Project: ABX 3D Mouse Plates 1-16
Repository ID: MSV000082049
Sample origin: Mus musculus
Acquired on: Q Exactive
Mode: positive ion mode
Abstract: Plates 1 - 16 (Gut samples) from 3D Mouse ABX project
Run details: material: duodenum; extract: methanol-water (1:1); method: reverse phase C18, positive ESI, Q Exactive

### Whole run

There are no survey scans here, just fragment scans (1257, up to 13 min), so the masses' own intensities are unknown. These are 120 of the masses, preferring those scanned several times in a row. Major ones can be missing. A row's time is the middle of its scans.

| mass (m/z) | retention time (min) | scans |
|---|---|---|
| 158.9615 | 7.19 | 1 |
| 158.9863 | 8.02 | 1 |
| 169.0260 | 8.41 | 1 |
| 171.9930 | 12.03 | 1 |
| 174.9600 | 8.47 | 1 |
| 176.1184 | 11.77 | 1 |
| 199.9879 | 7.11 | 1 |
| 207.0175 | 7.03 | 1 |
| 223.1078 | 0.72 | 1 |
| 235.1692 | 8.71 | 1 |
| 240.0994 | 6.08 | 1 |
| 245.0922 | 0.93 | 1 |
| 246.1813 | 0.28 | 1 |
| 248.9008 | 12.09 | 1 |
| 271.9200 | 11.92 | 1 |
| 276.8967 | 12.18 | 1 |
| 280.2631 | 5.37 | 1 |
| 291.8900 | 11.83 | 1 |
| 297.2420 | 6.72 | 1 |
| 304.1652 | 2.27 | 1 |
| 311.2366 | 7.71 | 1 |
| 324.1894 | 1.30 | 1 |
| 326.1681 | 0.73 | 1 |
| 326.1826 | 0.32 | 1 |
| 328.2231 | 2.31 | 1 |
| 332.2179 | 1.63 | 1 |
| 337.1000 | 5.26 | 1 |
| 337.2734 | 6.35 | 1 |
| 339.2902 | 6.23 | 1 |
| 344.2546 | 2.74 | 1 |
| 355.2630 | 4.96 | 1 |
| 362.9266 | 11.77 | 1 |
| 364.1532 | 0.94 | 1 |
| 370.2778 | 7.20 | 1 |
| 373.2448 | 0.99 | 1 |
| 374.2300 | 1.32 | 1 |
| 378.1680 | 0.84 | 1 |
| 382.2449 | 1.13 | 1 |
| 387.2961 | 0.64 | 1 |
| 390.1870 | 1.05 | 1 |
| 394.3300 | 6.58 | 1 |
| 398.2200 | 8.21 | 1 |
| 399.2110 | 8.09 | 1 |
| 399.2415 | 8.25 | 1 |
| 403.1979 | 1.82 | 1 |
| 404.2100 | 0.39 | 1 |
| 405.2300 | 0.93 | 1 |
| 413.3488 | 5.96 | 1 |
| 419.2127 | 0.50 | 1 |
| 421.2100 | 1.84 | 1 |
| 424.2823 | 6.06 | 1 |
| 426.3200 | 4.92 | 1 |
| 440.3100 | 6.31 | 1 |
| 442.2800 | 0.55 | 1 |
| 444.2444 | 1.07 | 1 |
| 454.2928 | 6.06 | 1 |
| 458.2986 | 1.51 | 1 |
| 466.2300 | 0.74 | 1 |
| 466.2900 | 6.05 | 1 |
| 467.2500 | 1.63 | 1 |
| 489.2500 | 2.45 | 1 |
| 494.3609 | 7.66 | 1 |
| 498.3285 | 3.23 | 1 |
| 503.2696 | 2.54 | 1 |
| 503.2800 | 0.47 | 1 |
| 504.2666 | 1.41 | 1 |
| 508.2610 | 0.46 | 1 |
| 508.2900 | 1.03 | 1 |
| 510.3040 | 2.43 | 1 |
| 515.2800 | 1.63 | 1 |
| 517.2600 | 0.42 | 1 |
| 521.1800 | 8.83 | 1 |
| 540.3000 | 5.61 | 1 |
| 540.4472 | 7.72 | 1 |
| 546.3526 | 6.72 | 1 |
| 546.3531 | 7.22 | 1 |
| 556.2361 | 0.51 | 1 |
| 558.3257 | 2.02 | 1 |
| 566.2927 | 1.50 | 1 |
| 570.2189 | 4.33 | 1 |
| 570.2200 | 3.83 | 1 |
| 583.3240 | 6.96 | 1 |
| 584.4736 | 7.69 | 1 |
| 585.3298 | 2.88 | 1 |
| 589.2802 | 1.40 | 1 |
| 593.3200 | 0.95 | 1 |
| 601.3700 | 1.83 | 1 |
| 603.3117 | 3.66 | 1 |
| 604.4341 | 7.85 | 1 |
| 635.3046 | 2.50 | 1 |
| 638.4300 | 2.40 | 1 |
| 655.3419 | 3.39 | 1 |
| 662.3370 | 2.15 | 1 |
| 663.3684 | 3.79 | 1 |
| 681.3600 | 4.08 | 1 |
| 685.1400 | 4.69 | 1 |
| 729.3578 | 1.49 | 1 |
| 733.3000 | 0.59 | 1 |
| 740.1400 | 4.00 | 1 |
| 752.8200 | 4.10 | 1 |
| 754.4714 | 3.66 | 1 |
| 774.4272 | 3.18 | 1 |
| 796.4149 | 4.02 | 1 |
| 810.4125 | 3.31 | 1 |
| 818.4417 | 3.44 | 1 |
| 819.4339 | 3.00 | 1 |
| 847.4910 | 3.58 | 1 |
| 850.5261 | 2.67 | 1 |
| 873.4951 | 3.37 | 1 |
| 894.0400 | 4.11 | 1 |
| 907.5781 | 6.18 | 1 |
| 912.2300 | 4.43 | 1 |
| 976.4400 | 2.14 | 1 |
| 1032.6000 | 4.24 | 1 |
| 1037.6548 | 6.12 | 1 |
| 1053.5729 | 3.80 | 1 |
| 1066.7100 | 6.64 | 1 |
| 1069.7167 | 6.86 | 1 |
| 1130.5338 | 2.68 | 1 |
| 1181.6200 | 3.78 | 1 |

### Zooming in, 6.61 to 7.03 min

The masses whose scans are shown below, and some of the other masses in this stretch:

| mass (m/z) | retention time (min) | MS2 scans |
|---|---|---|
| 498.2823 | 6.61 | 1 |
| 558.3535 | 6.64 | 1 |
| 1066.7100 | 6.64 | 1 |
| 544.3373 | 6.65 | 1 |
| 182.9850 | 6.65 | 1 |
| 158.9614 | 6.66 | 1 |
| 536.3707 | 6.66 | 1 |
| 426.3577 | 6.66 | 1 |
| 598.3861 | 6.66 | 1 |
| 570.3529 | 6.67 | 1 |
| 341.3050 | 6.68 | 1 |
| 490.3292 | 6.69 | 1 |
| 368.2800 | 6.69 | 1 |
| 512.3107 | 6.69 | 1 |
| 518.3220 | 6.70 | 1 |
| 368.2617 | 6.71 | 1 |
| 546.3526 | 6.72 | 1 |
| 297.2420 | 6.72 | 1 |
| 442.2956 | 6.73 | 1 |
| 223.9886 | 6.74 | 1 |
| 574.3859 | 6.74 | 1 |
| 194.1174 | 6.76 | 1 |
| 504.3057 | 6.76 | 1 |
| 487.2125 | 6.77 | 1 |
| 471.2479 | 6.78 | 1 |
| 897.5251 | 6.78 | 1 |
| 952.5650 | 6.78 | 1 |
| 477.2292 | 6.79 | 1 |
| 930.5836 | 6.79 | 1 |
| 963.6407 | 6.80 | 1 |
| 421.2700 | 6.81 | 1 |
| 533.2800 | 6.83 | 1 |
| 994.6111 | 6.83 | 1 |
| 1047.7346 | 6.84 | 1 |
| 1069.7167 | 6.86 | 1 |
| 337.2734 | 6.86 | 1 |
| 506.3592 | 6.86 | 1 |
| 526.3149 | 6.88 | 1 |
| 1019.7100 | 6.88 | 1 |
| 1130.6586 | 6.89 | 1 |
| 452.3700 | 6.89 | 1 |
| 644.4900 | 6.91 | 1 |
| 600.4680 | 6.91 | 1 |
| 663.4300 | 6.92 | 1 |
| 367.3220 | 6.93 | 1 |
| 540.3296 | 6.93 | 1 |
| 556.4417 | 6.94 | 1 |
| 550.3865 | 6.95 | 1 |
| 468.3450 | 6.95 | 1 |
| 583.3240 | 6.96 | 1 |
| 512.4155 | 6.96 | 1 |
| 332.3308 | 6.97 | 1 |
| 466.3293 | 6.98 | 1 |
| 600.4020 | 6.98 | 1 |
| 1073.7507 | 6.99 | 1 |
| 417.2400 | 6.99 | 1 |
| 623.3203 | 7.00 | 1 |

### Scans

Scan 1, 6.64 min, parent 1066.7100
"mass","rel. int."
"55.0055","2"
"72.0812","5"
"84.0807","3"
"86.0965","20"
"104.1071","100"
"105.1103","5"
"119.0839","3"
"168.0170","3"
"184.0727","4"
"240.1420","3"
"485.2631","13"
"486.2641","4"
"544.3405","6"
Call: Small ions: 104.1071 C5H14NO+, 86.0965 C5H12N+.

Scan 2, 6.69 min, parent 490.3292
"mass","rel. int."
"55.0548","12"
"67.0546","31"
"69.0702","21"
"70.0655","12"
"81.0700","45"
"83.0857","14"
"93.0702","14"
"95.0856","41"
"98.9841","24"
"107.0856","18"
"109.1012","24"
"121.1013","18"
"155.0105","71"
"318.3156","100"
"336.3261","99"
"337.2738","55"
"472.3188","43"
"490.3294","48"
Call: Probably LPE O-20:3, C25H48NO6P, as [M+H]+.
Peak assignments: 55.0548 C4H7+; 67.0546 C5H7+; 69.0702 C5H9+; 70.0655 C4H8N+; 81.0700 C6H9+; 83.0857 C6H11+; 93.0702 C7H9+; 95.0856 C7H11+; 98.9841 H4O4P+; 107.0856 C8H11+; 109.1012 C8H13+; 121.1013 C9H13+; 155.0105 C3H8O5P+; 318.3156 C22H40N+ (C3H9O6P lost); 336.3261 C22H42NO+ (C3H7O5P lost); 337.2738 C21H37O3+ (C4H12NO3P lost); 472.3188 C25H47NO5P+ (H2O lost); 490.3294 C25H49NO6P+ precursor

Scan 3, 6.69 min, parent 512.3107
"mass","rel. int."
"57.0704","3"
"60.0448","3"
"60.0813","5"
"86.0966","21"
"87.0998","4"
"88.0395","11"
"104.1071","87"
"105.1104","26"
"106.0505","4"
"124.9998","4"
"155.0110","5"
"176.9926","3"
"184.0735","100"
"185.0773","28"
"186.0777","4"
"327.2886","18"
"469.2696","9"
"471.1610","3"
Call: Comes out with scan 2, and together they fit one molecule, C25H48NO6P, as [M+H]+ there and [M+Na]+ here. The ion is then C25H48NNaO6P+.
Peak assignments: 60.0813 C3H10N+; 86.0966 C5H12N+; 88.0395 C3H6NO2+; 104.1071 C5H14NO+; 106.0505 C3H8NO3+; 327.2886 C20H39O3+ (C5H9NNaO3P lost); 469.2696 C23H43NaO6P+ (C2H5N lost)

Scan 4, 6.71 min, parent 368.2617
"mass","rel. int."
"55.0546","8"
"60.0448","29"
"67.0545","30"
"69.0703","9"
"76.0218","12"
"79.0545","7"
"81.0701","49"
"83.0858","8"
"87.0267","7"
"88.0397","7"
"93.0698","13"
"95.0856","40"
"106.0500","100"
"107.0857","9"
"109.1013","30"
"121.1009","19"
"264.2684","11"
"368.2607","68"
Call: Ion C21H38NO2S+, likely [M+H]+ of C21H37NO2S; structure open. This scan alone may not settle the call.
Peak assignments: 55.0546 C4H7+; 60.0448 C2H6NO+; 67.0545 C5H7+; 69.0703 C5H9+; 76.0218 C2H6NS+; 79.0545 C6H7+; 81.0701 C6H9+; 83.0858 C6H11+; 87.0267 C4H7S+; 88.0397 C3H6NO2+; 93.0698 C7H9+; 95.0856 C7H11+; 107.0857 C8H11+; 109.1013 C8H13+; 121.1009 C9H13+; 264.2684 C18H34N+ (C3H4O2S lost); 368.2607 C21H38NO2S+ precursor
Ranked candidates for C21H37NO2S [M+H]+: CCCCCC=CCC=CCCCCCCCC1NC(C(=O)O)CS1 (in silico): 0.18; other: 0.82

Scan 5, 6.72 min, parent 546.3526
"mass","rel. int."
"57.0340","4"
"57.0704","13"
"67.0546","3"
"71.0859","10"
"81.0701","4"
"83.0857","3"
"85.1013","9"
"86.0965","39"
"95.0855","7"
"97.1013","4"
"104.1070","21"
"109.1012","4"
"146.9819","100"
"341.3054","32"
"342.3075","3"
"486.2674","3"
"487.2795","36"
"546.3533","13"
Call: Ion C26H54NNaO7P+, likely [M+Na]+ of C26H54NO7P; structure open. Class: Glycerophospholipids.
Peak assignments: 57.0704 C4H9+; 71.0859 C5H11+; 81.0701 C6H9+; 85.1013 C6H13+; 86.0965 C5H12N+; 95.0855 C7H11+; 104.1070 C5H14NO+; 146.9819 C2H5NaO4P+; 341.3054 C21H41O3+; 487.2795 C23H45NaO7P+ (C3H9N lost); 546.3533 C26H54NNaO7P+ precursor

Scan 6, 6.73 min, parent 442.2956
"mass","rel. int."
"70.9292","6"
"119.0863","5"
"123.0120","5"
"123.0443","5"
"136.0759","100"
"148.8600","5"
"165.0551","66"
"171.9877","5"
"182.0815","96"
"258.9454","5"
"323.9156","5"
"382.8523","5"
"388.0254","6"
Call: Ion C27H40NO4+, likely [M+H]+ of C27H39NO4; structure open. Class: Carboxylic acids and derivatives.
Peak assignments: 119.0863 C9H11+; 123.0443 C7H7O2+; 136.0759 C8H10NO+; 165.0551 C9H9O3+; 182.0815 C9H12NO3+

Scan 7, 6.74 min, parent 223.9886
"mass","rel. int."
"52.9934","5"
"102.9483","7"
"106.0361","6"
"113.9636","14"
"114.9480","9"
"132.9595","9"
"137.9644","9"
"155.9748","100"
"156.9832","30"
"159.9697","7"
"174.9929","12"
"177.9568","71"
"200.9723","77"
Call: Reads as inorganic or metal-containing ion.

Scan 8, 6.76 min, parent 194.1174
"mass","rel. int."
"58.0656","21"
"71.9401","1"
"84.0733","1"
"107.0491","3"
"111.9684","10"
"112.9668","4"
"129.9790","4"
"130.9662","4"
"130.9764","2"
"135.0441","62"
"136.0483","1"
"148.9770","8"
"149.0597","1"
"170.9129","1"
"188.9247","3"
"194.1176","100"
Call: Ion C11H16NO2+, likely [M]+ of C11H16NO2; structure open.
Peak assignments: 58.0656 C3H8N+ (C8H8O2 lost); 107.0491 C7H7O+ (C4H9NO lost); 135.0441 C8H7O2+ (C3H9N lost); 194.1176 C11H16NO2+ precursor
Ranked candidates for C11H16NO2 [M]+: (4-carboxyphenyl)methyl-trimethylazanium, C[N+](C)(C)Cc1ccc(C(=O)O)cc1: 0.51; other: 0.49

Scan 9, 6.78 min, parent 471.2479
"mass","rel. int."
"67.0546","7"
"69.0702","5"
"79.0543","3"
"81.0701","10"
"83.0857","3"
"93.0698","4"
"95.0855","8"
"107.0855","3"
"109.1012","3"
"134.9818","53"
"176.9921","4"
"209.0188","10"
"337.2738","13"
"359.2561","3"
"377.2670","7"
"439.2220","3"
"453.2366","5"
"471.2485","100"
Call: [M+Na]+ of C22H41O7P; a weak lead is CCCCCC=CCC=CCCCCCCCC(=O)OCC(O)COP(=O)(O)OC or something close to it. Class: Glycerophospholipids.
Peak assignments: 67.0546 C5H7+; 69.0702 C5H9+; 79.0543 C6H7+; 81.0701 C6H9+; 83.0857 C6H11+; 93.0698 C7H9+; 95.0855 C7H11+; 107.0855 C8H11+; 109.1012 C8H13+; 134.9818 CH5NaO4P+; 176.9921 C3H7NaO5P+; 209.0188 C4H11NaO6P+; 337.2738 C21H37O3+ (CH4NaO4P lost); 359.2561 C21H36NaO3+ (CH5O4P lost); 377.2670 C21H38NaO4+ (CH3O3P lost); 439.2220 C21H37NaO6P+ (CH4O lost); 453.2366 C22H39NaO6P+ (H2O lost); 471.2485 C22H41NaO7P+ precursor
Ranked candidates for C22H41O7P [M+Na]+: CCCCCC=CCC=CCCCCCCCC(=O)OCC(O)COP(=O)(O)OC: 0.43; CCCCCC=CCC=CCCCCCCCC(=O)OC(CO)COP(=O)(O)OC (in silico): 0.06; other: 0.51

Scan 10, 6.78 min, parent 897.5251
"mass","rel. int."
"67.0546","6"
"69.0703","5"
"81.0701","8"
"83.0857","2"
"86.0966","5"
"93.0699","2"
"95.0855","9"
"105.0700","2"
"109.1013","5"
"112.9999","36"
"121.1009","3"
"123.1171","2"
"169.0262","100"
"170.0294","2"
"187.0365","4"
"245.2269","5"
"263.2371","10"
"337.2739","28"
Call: Best ion formula, uncertain: C44H83O14P2+. This ion alone may not settle the call.
Peak assignments: 67.0546 C5H7+; 69.0703 C5H9+; 81.0701 C6H9+; 95.0855 C7H11+; 109.1013 C8H13+; 112.9999 CH6O4P+; 169.0262 C4H10O5P+; 245.2269 C18H29+; 263.2371 C18H31O+; 337.2739 C21H37O3+

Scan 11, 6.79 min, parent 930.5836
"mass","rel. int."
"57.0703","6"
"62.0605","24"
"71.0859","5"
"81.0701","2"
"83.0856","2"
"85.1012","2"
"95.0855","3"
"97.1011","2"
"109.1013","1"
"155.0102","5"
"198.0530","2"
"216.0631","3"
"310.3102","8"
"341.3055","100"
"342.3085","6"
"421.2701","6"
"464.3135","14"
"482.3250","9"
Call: Small ions: 62.0605 C2H8NO+, 57.0703 C4H9+.

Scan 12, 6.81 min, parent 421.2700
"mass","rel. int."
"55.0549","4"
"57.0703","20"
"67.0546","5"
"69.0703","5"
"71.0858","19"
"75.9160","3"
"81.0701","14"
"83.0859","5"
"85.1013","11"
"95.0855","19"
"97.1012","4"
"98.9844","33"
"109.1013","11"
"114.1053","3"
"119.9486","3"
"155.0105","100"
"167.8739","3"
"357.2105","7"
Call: Best ion formula, uncertain: C21H42O6P+. Class: Glycerophospholipids.
Peak assignments: 55.0549 C4H7+; 57.0703 C4H9+; 67.0546 C5H7+; 69.0703 C5H9+; 71.0858 C5H11+; 81.0701 C6H9+; 83.0859 C6H11+; 85.1013 C6H13+; 95.0855 C7H11+; 98.9844 H4O4P+; 109.1013 C8H13+; 155.0105 C3H8O5P+
Ranked candidates for C21H41O6P [M+H]+: CPA(18:0/0:0), CCCCCCCCCCCCCCCCCC(=O)OCC1COP(=O)(O)O1: 0.41; other: 0.59

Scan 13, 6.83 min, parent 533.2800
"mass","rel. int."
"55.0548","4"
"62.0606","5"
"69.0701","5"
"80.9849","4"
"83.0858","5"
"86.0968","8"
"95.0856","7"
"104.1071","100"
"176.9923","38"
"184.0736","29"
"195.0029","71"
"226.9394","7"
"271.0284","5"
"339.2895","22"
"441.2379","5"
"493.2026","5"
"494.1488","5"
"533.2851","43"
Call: Small ions: 104.1071 C5H14NO+, 95.0856 C7H11+, 86.0968 C5H12N+, 69.0701 C5H9+.

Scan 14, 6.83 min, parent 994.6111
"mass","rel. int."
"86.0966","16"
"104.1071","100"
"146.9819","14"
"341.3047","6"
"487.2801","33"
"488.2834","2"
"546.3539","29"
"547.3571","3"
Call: Small ions: 104.1071 C5H14NO+, 86.0966 C5H12N+.

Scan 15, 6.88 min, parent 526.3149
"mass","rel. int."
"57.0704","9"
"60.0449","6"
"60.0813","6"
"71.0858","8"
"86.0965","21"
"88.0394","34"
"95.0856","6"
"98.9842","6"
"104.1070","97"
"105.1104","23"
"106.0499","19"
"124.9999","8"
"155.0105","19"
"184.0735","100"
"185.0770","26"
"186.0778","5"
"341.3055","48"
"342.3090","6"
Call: A weak lead: LPS 18:0, C24H48NO9P, [M+H]+.
Peak assignments: 57.0704 C4H9+; 60.0449 C2H6NO+; 60.0813 C3H10N+; 71.0858 C5H11+; 86.0965 C5H12N+; 88.0394 C3H6NO2+; 95.0856 C7H11+; 98.9842 H4O4P+; 104.1070 C5H14NO+; 106.0499 C3H8NO3+; 124.9999 C2H6O4P+; 155.0105 C3H8O5P+; 184.0735 C5H15NO4P+; 341.3055 C21H41O3+ (C3H8NO6P lost)

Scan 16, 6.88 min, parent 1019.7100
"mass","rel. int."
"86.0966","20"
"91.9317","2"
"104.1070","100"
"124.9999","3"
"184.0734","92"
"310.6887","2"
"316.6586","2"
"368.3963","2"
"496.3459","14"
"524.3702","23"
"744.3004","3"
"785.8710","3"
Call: Small ions: 104.1070 C5H14NO+, 86.0966 C5H12N+.

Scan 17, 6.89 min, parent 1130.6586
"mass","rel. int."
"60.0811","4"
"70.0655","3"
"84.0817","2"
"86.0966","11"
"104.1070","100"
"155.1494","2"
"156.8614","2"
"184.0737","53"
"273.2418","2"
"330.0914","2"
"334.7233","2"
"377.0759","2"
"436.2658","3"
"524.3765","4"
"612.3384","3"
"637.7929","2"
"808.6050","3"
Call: Small ions: 104.1070 C5H14NO+, 86.0966 C5H12N+.

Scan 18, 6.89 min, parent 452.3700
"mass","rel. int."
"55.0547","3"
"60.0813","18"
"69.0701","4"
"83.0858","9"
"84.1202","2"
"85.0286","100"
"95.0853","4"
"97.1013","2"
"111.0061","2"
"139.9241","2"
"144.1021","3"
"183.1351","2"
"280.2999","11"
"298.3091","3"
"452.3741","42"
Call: Best ion formula, uncertain: C25H51NNaO4+. This ion alone may not settle the call.
Peak assignments: 60.0813 C3H10N+; 83.0858 C6H11+; 85.0286 C4H5O2+; 280.2999 C19H38N+ (C6H13NaO4 lost); 452.3741 C25H51NNaO4+ precursor

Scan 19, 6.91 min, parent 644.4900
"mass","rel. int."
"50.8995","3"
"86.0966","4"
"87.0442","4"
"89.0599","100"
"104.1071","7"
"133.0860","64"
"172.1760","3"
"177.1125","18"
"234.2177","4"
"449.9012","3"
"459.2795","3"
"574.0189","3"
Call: Small ions: 133.0860 C6H13O3+, 104.1071 C5H14NO+, 89.0599 C4H9O2+.

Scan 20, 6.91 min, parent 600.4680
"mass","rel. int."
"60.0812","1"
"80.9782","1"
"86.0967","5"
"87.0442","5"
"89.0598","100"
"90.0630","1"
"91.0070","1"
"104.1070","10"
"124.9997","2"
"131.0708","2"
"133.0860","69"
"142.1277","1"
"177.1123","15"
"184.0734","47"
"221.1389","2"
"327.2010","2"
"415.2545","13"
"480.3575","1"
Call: Small ions: 133.0860 C6H13O3+, 104.1070 C5H14NO+, 89.0598 C4H9O2+, 86.0967 C5H12N+.

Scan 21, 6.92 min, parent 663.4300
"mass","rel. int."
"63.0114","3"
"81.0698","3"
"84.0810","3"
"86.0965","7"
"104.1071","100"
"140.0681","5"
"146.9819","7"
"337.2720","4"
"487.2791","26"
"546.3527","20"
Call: Best ion formula, uncertain: C31H65N2NaO9P+. This ion alone may not settle the call.
Peak assignments: 86.0965 C5H12N+; 104.1071 C5H14NO+; 140.0681 C5H11NNaO2+; 146.9819 C2H5NaO4P+; 337.2720 C19H38NaO3+; 546.3527 C26H54NNaO7P+ (C5H11NO2 lost)

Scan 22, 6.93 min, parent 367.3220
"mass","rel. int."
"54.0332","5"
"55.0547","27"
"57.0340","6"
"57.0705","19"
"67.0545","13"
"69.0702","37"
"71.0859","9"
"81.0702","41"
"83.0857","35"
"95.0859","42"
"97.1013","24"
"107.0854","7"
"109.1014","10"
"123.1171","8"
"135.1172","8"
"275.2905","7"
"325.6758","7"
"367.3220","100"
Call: Composition C23H43O3+; not identified further. Class: Glycerolipids. Possibly formed in the source.
Peak assignments: 55.0547 C4H7+; 57.0340 C3H5O+; 57.0705 C4H9+; 67.0545 C5H7+; 69.0702 C5H9+; 71.0859 C5H11+; 81.0702 C6H9+; 83.0857 C6H11+; 95.0859 C7H11+; 97.1013 C7H13+; 107.0854 C8H11+; 109.1014 C8H13+; 123.1171 C9H15+; 135.1172 C10H15+; 367.3220 C23H43O3+ precursor

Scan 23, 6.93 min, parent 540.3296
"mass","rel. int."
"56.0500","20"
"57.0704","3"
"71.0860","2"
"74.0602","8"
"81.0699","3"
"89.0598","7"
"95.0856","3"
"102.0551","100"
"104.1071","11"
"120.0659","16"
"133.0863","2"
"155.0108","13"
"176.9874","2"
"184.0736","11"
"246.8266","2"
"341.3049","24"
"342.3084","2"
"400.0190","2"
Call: Ion C25H51NO9P+, likely [M+H]+ of C25H50NO9P; structure open. Class: Glycerophospholipids.
Peak assignments: 56.0500 C3H6N+; 74.0602 C3H8NO+; 89.0598 C4H9O2+; 102.0551 C4H8NO2+; 104.1071 C5H14NO+; 120.0659 C4H10NO3+; 155.0108 C3H8O5P+; 184.0736 C5H15NO4P+; 341.3049 C21H41O3+ (C4H10NO6P lost)
Ranked candidates for C25H50NO9P [M+H]+: CCCCCCCCCCCCCCCCCC(=O)OCC(O)COP(=O)(O)OC(C)C(N)C(=O)O: 0.28; CCCCCCCCCCCCCCCCCC(=O)OCC(O)COP(=O)(O)OCC(NC)C(=O)O: 0.09; CCCCCCCCCCCCCCCCCC(=O)OCC(O)COP(=O)(O)OCC(N)C(=O)OC: 0.03; other: 0.60

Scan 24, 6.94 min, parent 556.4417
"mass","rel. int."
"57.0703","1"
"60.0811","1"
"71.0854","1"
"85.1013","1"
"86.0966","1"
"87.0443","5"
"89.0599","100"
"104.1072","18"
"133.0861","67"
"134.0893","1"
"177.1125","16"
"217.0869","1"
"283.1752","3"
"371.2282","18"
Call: [M+NH4]+ of C28H58O9; probably Octaethylene glycol monododecyl ether, CCCCCCCCCCCCOCCOCCOCCOCCOCCOCCOCCOCCO or a near isomer. Class: Organooxygen compounds.
Peak assignments: 87.0443 C4H7O2+; 89.0599 C4H9O2+; 133.0861 C6H13O3+; 177.1125 C8H17O4+; 371.2282 C16H35O9+ (C12H27N lost)

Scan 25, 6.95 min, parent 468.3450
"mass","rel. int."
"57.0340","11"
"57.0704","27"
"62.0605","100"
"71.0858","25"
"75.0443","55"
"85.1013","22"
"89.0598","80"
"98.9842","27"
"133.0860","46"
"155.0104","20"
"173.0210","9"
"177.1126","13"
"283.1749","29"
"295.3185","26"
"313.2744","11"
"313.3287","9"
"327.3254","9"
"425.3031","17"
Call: A weak lead: LPE O-18:0, C23H50NO6P, [M+H]+.
Peak assignments: 57.0340 C3H5O+; 57.0704 C4H9+; 62.0605 C2H8NO+; 71.0858 C5H11+; 75.0443 C3H7O2+; 85.1013 C6H13+; 98.9842 H4O4P+; 155.0104 C3H8O5P+; 173.0210 C3H10O6P+; 313.2744 C19H37O3+; 327.3254 C21H43O2+ (C2H8NO4P lost); 425.3031 C21H46O6P+ (C2H5N lost)

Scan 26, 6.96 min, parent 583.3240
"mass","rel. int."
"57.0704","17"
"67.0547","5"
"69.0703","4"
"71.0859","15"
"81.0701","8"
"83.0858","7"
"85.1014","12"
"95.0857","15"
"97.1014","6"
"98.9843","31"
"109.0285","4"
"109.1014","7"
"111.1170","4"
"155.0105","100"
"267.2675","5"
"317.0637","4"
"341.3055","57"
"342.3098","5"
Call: Probably LPI 18:0, C27H53O12P, as [M+H-H2O]+.
Peak assignments: 57.0704 C4H9+; 67.0547 C5H7+; 71.0859 C5H11+; 81.0701 C6H9+; 83.0858 C6H11+; 85.1014 C6H13+; 95.0857 C7H11+; 97.1014 C7H13+; 98.9843 H4O4P+; 109.1014 C8H13+; 155.0105 C3H8O5P+; 267.2675 C18H35O+; 341.3055 C21H41O3+

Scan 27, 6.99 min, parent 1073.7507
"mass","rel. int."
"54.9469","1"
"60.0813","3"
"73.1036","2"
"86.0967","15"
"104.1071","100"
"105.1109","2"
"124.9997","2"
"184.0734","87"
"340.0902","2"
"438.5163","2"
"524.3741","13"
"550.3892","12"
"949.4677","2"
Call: Small ions: 104.1071 C5H14NO+, 86.0967 C5H12N+.

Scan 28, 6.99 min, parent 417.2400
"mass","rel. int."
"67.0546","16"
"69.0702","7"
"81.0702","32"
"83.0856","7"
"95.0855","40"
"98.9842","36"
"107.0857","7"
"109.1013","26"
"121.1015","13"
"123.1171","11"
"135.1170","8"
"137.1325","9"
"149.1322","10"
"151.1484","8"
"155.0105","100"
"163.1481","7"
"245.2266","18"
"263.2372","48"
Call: Best ion formula, uncertain: C21H38O6P+.
Peak assignments: 67.0546 C5H7+; 69.0702 C5H9+; 81.0702 C6H9+; 83.0856 C6H11+; 95.0855 C7H11+; 98.9842 H4O4P+; 107.0857 C8H11+; 109.1013 C8H13+; 121.1015 C9H13+; 123.1171 C9H15+; 135.1170 C10H15+; 137.1325 C10H17+; 149.1322 C11H17+; 151.1484 C11H19+; 155.0105 C3H8O5P+; 163.1481 C12H19+; 245.2266 C18H29+ (C3H9O6P lost); 263.2372 C18H31O+ (C3H7O5P lost)
Ranked candidates for C21H37O6P [M+H]+: CPA(18:2(9Z,12Z)/0:0), CCCCCC=CCC=CCCCCCCCC(=O)OCC1COP(=O)(O)O1: 0.43; other: 0.57

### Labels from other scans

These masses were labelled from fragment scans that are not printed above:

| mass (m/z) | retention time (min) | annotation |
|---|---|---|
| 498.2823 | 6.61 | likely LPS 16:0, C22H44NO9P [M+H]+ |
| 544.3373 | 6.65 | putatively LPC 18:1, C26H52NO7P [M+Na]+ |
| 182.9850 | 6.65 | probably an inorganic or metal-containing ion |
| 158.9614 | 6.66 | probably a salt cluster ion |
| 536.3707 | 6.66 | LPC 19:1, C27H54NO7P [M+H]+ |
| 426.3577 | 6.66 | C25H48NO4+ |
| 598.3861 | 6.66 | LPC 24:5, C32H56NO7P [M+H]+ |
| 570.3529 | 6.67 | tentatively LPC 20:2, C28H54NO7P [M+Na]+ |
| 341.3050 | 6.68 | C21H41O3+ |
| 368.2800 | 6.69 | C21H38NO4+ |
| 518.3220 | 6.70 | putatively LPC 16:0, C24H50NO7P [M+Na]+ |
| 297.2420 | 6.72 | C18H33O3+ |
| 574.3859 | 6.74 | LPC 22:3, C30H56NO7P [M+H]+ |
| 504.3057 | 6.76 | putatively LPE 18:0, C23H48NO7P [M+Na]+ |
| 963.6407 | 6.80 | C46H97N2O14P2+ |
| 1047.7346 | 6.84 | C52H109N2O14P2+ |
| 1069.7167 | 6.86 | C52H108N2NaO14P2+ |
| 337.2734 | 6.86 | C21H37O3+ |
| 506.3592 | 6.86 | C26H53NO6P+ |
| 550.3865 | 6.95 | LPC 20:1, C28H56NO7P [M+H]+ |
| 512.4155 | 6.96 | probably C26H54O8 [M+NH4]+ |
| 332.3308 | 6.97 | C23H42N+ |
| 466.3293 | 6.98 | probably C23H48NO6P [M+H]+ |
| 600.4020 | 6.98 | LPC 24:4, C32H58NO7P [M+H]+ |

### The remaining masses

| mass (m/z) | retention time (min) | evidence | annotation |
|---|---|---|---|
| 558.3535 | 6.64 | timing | probably [M+Na]+ of the molecule that gives 536.3707 (LPC 19:1) |
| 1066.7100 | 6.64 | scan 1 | unknown |
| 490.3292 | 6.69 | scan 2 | likely LPE O-20:3, C25H48NO6P [M+H]+ |
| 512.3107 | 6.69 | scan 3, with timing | probably [M+Na]+ of the molecule that gives 490.3292 (likely LPE O-20:3) |
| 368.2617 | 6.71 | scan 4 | probably C21H37NO2S [M+H]+ |
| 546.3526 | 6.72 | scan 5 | probably C26H54NO7P [M+Na]+ |
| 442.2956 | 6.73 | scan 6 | probably C27H39NO4 [M+H]+ |
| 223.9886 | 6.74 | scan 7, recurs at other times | probably an inorganic or metal-containing ion (perhaps background, or a peak's tail) |
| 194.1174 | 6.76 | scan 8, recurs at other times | probably C11H16NO2 [M]+ (perhaps background, or a peak's tail) |
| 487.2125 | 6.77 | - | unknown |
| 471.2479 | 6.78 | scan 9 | tentatively CCCCCC=CCC=CCCCCCCCC(=O)OCC(O)COP(=O)(O)OC or an isomer, C22H41O7P [M+Na]+ |
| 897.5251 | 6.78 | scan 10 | tentatively C44H83O14P2+ |
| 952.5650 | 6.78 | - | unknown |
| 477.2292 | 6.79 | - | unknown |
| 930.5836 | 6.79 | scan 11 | unknown |
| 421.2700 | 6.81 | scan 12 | tentatively C21H42O6P+ |
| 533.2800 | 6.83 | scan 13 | unknown |
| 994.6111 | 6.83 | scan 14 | unknown |
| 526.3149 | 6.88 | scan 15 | tentatively LPS 18:0, C24H48NO9P [M+H]+ |
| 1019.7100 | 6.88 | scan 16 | unknown |
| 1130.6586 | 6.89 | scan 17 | unknown |
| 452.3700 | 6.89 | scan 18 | tentatively C25H51NNaO4+ |
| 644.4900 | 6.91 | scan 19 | unknown |
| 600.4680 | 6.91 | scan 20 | unknown |
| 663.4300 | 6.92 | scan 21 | tentatively C31H65N2NaO9P+ |
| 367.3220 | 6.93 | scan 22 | C23H43O3+ |
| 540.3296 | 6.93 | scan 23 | probably C25H50NO9P [M+H]+ |
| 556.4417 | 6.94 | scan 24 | likely Octaethylene glycol monododecyl ether or an isomer, C28H58O9 [M+NH4]+, usually a lab contaminant |
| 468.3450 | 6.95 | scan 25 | tentatively LPE O-18:0, C23H50NO6P [M+H]+ |
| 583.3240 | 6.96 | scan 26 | likely LPI 18:0, C27H53O12P [M+H-H2O]+ |
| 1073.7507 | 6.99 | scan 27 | unknown |
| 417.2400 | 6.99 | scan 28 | tentatively C21H38O6P+ |
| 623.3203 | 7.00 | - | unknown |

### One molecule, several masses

- At 6.66 min, 2 masses probably come from one molecule, LPC 19:1 (C27H54NO7P): 536.3707 [M+H]+ and 558.3535 [M+Na]+.
- At 6.69 min, 2 masses probably come from one molecule, likely LPE O-20:3 (C25H48NO6P): 490.3292 [M+H]+ and 512.3107 [M+Na]+.